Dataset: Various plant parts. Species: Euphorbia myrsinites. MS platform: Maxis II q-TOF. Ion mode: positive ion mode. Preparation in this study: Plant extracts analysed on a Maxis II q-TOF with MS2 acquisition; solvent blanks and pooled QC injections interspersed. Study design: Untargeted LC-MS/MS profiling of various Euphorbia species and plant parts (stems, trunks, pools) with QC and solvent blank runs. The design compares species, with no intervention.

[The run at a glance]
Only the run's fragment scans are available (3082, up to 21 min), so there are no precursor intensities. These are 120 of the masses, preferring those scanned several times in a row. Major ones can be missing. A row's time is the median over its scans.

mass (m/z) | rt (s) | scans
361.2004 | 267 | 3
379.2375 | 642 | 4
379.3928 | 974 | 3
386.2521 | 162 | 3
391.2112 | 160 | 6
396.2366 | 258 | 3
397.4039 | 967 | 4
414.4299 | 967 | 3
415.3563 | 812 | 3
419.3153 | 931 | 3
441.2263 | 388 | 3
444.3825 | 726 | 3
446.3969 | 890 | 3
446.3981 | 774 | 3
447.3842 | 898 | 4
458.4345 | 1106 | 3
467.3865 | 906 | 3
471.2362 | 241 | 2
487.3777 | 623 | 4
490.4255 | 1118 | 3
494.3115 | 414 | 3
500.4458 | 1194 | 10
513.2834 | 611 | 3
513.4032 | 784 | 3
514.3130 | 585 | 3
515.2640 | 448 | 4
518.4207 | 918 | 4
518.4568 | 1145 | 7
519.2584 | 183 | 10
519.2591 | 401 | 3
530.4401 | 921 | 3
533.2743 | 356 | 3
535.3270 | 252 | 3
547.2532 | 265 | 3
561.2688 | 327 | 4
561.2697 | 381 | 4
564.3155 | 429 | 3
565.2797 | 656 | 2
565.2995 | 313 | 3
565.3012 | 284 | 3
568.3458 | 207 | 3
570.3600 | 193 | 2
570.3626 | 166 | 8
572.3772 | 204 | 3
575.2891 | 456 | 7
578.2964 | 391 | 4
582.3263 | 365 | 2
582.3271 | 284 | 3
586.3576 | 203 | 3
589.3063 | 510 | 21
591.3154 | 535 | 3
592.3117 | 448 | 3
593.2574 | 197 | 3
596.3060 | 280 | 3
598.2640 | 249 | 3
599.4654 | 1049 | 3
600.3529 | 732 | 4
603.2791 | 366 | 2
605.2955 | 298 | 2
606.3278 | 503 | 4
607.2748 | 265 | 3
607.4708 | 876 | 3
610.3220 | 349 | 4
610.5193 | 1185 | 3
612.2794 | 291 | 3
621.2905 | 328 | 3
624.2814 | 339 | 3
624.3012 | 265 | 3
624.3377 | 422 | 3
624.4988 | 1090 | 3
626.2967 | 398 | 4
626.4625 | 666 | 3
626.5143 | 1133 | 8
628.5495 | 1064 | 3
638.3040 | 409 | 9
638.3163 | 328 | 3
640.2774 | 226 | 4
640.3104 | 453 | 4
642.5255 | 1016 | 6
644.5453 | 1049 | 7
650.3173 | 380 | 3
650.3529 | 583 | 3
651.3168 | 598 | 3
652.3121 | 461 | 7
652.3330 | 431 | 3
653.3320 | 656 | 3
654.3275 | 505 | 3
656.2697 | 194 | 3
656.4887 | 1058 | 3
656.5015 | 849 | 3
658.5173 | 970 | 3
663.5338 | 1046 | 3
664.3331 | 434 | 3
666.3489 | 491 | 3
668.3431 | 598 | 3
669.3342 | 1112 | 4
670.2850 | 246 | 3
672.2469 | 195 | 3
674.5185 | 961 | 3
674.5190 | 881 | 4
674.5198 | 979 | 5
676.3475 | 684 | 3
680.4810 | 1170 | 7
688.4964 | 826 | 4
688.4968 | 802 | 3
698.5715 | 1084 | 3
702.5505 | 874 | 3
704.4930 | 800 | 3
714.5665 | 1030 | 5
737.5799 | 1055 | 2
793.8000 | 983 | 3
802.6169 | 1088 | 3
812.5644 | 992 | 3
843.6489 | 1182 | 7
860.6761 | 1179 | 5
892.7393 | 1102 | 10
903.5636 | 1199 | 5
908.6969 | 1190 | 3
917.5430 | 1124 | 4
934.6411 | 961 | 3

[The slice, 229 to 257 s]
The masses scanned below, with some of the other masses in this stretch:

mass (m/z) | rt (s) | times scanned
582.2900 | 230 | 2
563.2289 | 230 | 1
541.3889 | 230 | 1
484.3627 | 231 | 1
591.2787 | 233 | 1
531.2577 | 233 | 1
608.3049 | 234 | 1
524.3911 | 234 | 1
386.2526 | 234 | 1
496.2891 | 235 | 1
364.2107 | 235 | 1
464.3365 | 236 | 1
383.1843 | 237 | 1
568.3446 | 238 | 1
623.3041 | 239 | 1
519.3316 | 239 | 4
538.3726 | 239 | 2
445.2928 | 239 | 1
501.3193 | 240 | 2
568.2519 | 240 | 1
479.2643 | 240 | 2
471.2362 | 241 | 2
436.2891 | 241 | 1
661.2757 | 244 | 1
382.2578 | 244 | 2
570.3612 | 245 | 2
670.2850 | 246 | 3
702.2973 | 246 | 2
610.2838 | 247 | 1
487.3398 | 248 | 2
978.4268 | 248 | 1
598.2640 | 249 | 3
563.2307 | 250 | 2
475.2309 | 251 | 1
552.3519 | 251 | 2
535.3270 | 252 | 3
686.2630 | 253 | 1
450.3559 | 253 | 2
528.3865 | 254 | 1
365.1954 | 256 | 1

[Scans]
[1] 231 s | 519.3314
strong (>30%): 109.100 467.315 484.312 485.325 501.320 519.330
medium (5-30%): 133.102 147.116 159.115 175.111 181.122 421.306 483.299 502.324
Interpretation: Best ion formula, uncertain: C30H47O7+. This scan alone may not settle the call.

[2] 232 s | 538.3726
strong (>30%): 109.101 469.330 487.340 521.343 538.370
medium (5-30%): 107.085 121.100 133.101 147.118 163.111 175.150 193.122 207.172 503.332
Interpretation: Composition C30H52NO7+; not identified further. Estimated probability 1.00.
Peak assignments: m/z 107.085 C8H11+; m/z 109.101 C8H13+; m/z 163.111 C11H15O+; m/z 193.122 C12H17O2+; m/z 207.172 C14H23O+; m/z 503.332 C30H47O6+ (H2O + NH3 lost); m/z 521.343 C30H49O7+ (NH3 lost); m/z 538.370 C30H52NO7+ precursor

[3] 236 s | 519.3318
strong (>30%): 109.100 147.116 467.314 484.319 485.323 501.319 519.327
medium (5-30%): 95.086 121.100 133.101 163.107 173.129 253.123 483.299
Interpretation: Best ion formula, uncertain: C30H47O7+. This scan alone may not settle the call.

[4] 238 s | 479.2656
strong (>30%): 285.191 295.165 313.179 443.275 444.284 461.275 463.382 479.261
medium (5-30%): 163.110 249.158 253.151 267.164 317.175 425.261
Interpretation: No annotation.

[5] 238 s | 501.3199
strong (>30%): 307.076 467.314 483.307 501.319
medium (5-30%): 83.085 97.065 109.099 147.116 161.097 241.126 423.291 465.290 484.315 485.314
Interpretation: Best ion formula, uncertain: C30H45O6+.

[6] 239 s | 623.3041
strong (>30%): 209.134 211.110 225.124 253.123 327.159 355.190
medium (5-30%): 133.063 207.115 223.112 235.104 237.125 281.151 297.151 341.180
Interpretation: Best ion formula, uncertain: C33H43N4O8+. This spectrum alone may not be enough to confirm it. Estimated probability 0.68.
Peak assignments: m/z 133.063 C7H7N3+•; m/z 207.115 C16H15+; m/z 211.110 C15H15O+; m/z 225.124 C14H15N3+•; m/z 237.125 C15H15N3+•; m/z 341.180 C15H25N4O5+

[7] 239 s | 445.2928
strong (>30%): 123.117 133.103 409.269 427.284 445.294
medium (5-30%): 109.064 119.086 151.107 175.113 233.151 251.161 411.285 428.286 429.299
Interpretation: Best ion formula, uncertain: C27H41O5+.

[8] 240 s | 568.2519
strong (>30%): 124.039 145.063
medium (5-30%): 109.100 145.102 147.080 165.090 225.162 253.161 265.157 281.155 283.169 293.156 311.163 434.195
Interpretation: Best ion formula, uncertain: C31H38NO9+. Estimated probability 0.57.
Peak assignments: m/z 109.100 C8H13+; m/z 124.039 C6H6NO2+; m/z 145.063 C10H9O+; m/z 147.080 C10H11O+; m/z 165.090 C10H13O2+; m/z 225.162 C17H21+; m/z 265.157 C19H21O+; m/z 283.169 C19H23O2+; m/z 311.163 C20H23O3+; m/z 434.195 C26H28NO5+ (C5H10O4 lost)

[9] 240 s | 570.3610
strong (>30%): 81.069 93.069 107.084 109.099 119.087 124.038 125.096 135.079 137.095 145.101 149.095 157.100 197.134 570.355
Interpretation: Best ion formula, uncertain: C30H52NO9+. This ion alone may not settle the call. Estimated probability 0.50.
Peak assignments: m/z 81.069 C6H9+; m/z 93.069 C7H9+; m/z 124.038 C6H6NO2+; m/z 125.096 C8H13O+; m/z 135.079 C9H11O+; m/z 137.095 C9H13O+; m/z 145.101 C11H13+; m/z 149.095 C10H13O+; m/z 157.100 C12H13+; m/z 570.355 C30H52NO9+ precursor

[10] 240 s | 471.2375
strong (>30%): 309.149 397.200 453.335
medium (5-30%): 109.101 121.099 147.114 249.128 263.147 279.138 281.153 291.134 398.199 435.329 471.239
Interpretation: Best ion formula, uncertain: C25H36NaO7+. This scan alone may not settle the call. Estimated probability 0.77.
Peak assignments: m/z 109.101 C8H13+; m/z 263.147 C12H23O6+; m/z 281.153 C19H21O2+; m/z 291.134 C18H20NaO2+ (C7H16O5 lost); m/z 397.200 C24H29O5+

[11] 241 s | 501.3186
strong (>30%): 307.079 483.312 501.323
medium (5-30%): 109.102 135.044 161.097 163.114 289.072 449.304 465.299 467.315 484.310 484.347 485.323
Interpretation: No annotation.

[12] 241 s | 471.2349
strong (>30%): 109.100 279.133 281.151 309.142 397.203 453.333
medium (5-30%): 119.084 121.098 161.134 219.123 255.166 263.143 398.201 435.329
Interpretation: Best ion formula, uncertain: C25H36NaO7+.

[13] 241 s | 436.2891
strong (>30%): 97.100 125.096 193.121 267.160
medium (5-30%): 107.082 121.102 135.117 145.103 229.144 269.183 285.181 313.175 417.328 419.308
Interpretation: Small ions: 135.117 C10H15+, 125.096 C8H13O+, 97.100 C7H13+.

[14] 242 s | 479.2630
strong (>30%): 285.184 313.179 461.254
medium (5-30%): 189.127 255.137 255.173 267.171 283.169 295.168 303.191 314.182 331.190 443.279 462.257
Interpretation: Best ion formula, uncertain: C26H39O8+. Estimated probability 0.63.
Peak assignments: m/z 189.127 C13H17O+; m/z 255.137 C17H19O2+; m/z 255.173 C18H23O+; m/z 283.169 C19H23O2+ (C7H16O6 lost); m/z 285.184 C19H25O2+ (C7H14O6 lost); m/z 313.179 C20H25O3+ (C6H14O5 lost); m/z 331.190 C20H27O4+ (C6H12O4 lost); m/z 461.254 C26H37O7+ (H2O lost)

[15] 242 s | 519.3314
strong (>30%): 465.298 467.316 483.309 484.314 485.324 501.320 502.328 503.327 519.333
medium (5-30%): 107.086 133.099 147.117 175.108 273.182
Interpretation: Best ion formula, uncertain: C30H47O7+.

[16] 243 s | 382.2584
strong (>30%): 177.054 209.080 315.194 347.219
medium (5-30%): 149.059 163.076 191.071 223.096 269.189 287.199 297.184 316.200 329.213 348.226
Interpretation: C21H36NO5+; most likely C21H32O5 as [M+NH4]+. No structure assigned. Estimated probability 0.98.
Peak assignments: m/z 149.059 C9H9O2+; m/z 177.054 C10H9O3+; m/z 209.080 C11H13O4+ (C10H23NO lost); m/z 223.096 C12H15O4+ (C9H21NO lost); m/z 269.189 C19H25O+; m/z 287.199 C19H27O2+; m/z 297.184 C20H25O2+; m/z 315.194 C20H27O3+; m/z 347.219 C21H31O4+ (H2O + NH3 lost)

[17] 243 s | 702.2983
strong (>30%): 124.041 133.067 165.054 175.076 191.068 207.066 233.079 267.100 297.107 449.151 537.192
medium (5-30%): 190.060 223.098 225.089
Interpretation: Tentative formulas, best first: C39H45FN3O6S+, score 0.84. The first would be C39H44FN3O6S as [M+H]+. Assuming C39H45FN3O6S+: peaks explained: 223.098 C9H19O4S+, 175.076 C8H12FO3+, 133.067 C6H13OS+, 124.041 C3H7FNO3+.

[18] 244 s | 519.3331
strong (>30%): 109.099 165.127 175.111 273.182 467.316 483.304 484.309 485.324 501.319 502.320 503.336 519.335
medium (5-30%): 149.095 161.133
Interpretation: Neutral losses: H2O to 501.319. Small ions: 165.127 C11H17O+.

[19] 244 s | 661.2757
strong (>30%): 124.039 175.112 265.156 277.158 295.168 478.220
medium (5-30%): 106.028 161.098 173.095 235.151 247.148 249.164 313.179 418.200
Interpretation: Best ion formula, uncertain: C36H41N2O10+. Estimated probability 0.54.
Peak assignments: m/z 106.028 C6H4NO+; m/z 124.039 C6H6NO2+; m/z 173.095 C12H13O+; m/z 247.148 C19H19+; m/z 249.164 C19H21+; m/z 265.156 C19H21O+; m/z 277.158 C20H21O+; m/z 295.168 C20H23O2+; m/z 313.179 C20H25O3+; m/z 418.200 C26H28NO4+; m/z 478.220 C28H32NO6+ (C8H9NO4 lost)

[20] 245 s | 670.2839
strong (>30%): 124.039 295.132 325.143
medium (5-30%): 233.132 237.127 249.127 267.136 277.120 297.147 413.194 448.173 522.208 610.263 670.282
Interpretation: C35H44NO12+; most likely C35H43NO12 as [M+H]+. No structure assigned. Estimated probability 0.86.
Peak assignments: m/z 124.039 C6H6NO2+; m/z 233.132 C18H17+; m/z 237.127 C17H17O+; m/z 249.127 C18H17O+; m/z 267.136 C18H19O2+; m/z 277.120 C19H17O2+; m/z 295.132 C19H19O3+; m/z 297.147 C19H21O3+; m/z 325.143 C20H21O4+; m/z 413.194 C24H29O6+; m/z 448.173 C26H26NO6+; m/z 522.208 C29H32NO8+ (C6H12O4 lost); m/z 610.263 C33H40NO10+ (C2H4O2 lost); m/z 670.282 C35H44NO12+ precursor

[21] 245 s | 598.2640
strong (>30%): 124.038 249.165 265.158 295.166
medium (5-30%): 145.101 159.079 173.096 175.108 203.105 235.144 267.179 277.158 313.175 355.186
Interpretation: C32H40NO10+; most likely C32H39NO10 as [M+H]+. No structure assigned. Estimated probability 0.73.
Peak assignments: m/z 124.038 C6H6NO2+; m/z 145.101 C11H13+; m/z 159.079 C11H11O+; m/z 173.096 C12H13O+; m/z 203.105 C13H15O2+; m/z 265.158 C19H21O+; m/z 267.179 C12H27O6+; m/z 277.158 C20H21O+

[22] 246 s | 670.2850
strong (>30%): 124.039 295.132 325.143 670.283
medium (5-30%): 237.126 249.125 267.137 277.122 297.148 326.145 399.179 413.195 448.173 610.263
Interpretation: C35H44NO12+; most likely C35H43NO12 as [M+H]+. No structure assigned. Estimated probability 0.86.
Peak assignments: m/z 124.039 C6H6NO2+; m/z 237.126 C17H17O+; m/z 249.125 C18H17O+; m/z 267.137 C18H19O2+; m/z 277.122 C19H17O2+; m/z 295.132 C19H19O3+; m/z 297.148 C19H21O3+; m/z 325.143 C20H21O4+; m/z 399.179 C23H27O6+; m/z 413.195 C24H29O6+; m/z 448.173 C26H26NO6+; m/z 610.263 C33H40NO10+ (C2H4O2 lost); m/z 670.283 C35H44NO12+ precursor

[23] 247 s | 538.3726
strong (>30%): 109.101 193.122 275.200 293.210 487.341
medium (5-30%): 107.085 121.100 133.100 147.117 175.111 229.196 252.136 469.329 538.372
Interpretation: C30H52NO7+; most likely C30H48O7 as [M+NH4]+. No structure assigned. Estimated probability 0.96.
Peak assignments: m/z 107.085 C8H11+; m/z 109.101 C8H13+; m/z 147.117 C11H15+; m/z 175.111 C12H15O+; m/z 193.122 C12H17O2+; m/z 252.136 C14H20O4+•; m/z 275.200 C18H27O2+; m/z 293.210 C18H29O3+; m/z 538.372 C30H52NO7+ precursor

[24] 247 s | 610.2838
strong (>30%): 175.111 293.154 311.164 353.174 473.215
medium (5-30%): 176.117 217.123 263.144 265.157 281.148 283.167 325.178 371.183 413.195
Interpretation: C30H44NO12+; most likely C30H40O12 as [M+NH4]+. No structure assigned. Estimated probability 0.78.
Peak assignments: m/z 175.111 C12H15O+; m/z 265.157 C19H21O+; m/z 283.167 C19H23O2+; m/z 293.154 C20H21O2+; m/z 311.164 C20H23O3+; m/z 325.178 C21H25O3+; m/z 353.174 C22H25O4+; m/z 371.183 C22H27O5+; m/z 413.195 C24H29O6+ (C6H15NO6 lost); m/z 473.215 C26H33O8+ (C4H11NO4 lost)

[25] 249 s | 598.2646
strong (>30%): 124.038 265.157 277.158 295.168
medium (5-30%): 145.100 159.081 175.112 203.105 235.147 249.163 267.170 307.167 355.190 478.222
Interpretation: C32H40NO10+; most likely C32H39NO10 as [M+H]+. No structure assigned. Estimated probability 0.84.
Peak assignments: m/z 124.038 C6H6NO2+; m/z 145.100 C11H13+; m/z 159.081 C11H11O+; m/z 203.105 C13H15O2+; m/z 235.147 C18H19+; m/z 249.163 C19H21+; m/z 265.157 C19H21O+; m/z 277.158 C20H21O+; m/z 295.168 C20H23O2+; m/z 307.167 C21H23O2+; m/z 355.190 C22H27O4+; m/z 478.222 C28H32NO6+ (C4H8O4 lost)

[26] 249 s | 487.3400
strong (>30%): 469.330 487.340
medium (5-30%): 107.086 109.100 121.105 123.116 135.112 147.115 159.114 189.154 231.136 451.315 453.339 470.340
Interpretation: Composition C30H47O5+; not identified further. Estimated probability 0.97.
Peak assignments: m/z 107.086 C8H11+; m/z 109.100 C8H13+; m/z 123.116 C9H15+; m/z 231.136 C15H19O2+; m/z 469.330 C30H45O4+ (H2O lost); m/z 487.340 C30H47O5+ precursor

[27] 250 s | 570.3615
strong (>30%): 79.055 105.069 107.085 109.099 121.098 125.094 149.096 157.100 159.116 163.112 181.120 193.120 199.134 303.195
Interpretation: Best ion formula, uncertain: C30H52NO9+. This scan alone may not settle the call.

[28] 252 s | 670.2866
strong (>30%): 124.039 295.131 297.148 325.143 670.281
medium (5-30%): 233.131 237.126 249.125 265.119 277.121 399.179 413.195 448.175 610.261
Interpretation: C35H44NO12+; most likely C35H43NO12 as [M+H]+. No structure assigned. Estimated probability 0.86.
Peak assignments: m/z 124.039 C6H6NO2+; m/z 233.131 C18H17+; m/z 237.126 C17H17O+; m/z 249.125 C18H17O+; m/z 277.121 C19H17O2+; m/z 295.131 C19H19O3+; m/z 297.148 C19H21O3+; m/z 325.143 C20H21O4+; m/z 399.179 C23H27O6+; m/z 413.195 C24H29O6+; m/z 448.175 C26H26NO6+; m/z 610.261 C33H40NO10+ (C2H4O2 lost); m/z 670.281 C35H44NO12+ precursor

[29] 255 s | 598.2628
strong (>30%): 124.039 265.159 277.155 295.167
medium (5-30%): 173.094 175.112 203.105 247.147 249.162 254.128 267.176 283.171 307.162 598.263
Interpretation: C32H40NO10+; most likely C32H39NO10 as [M+H]+. No structure assigned. Estimated probability 0.82.
Peak assignments: m/z 124.039 C6H6NO2+; m/z 175.112 C12H15O+; m/z 203.105 C13H15O2+; m/z 247.147 C19H19+; m/z 249.162 C19H21+; m/z 254.128 C17H18O2+•; m/z 295.167 C20H23O2+; m/z 598.263 C32H40NO10+ precursor

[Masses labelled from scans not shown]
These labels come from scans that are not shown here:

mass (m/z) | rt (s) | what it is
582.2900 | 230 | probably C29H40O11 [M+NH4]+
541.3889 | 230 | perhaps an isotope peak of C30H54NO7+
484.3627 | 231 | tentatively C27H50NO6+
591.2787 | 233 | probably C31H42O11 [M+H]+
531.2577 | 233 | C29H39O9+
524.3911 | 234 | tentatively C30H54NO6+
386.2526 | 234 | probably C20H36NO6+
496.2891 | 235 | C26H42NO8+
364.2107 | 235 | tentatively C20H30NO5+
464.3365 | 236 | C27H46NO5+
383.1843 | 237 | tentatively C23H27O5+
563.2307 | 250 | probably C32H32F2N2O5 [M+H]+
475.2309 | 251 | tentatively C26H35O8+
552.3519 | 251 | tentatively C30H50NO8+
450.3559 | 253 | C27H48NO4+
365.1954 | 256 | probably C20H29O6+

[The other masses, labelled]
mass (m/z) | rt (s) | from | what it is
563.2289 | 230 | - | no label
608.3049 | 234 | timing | probably [M+NH4]+ of the molecule that gives 591.2787 (C31H42O11)
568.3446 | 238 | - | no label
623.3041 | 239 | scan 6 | tentatively C33H43N4O8+
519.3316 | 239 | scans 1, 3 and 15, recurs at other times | tentatively C30H47O7+ (perhaps background, or a peak's tail)
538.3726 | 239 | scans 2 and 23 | probably C30H48O7 [M+NH4]+
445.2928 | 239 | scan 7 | tentatively C27H41O5+
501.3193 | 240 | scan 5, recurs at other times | tentatively C30H45O6+ (perhaps background, or a peak's tail)
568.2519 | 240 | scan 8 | tentatively C31H38NO9+
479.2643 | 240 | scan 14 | tentatively C26H39O8+
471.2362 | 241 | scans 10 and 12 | tentatively C25H36NaO7+
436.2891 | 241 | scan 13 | no label
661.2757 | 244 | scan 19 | tentatively C36H41N2O10+
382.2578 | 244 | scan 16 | probably C21H32O5 [M+NH4]+
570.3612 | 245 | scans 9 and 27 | tentatively C30H52NO9+
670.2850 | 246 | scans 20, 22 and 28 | probably C35H43NO12 [M+H]+
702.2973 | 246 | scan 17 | no label
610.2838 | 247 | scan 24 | probably C30H40O12 [M+NH4]+
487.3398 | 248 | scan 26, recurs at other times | C30H47O5+ (perhaps background, or a peak's tail)
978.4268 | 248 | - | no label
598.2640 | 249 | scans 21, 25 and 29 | probably C32H39NO10 [M+H]+
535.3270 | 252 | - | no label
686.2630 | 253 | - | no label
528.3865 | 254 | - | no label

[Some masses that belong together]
- At 233 s, 2 masses probably come from one molecule, C31H42O11: 591.2787 [M+H]+ and 608.3049 [M+NH4]+.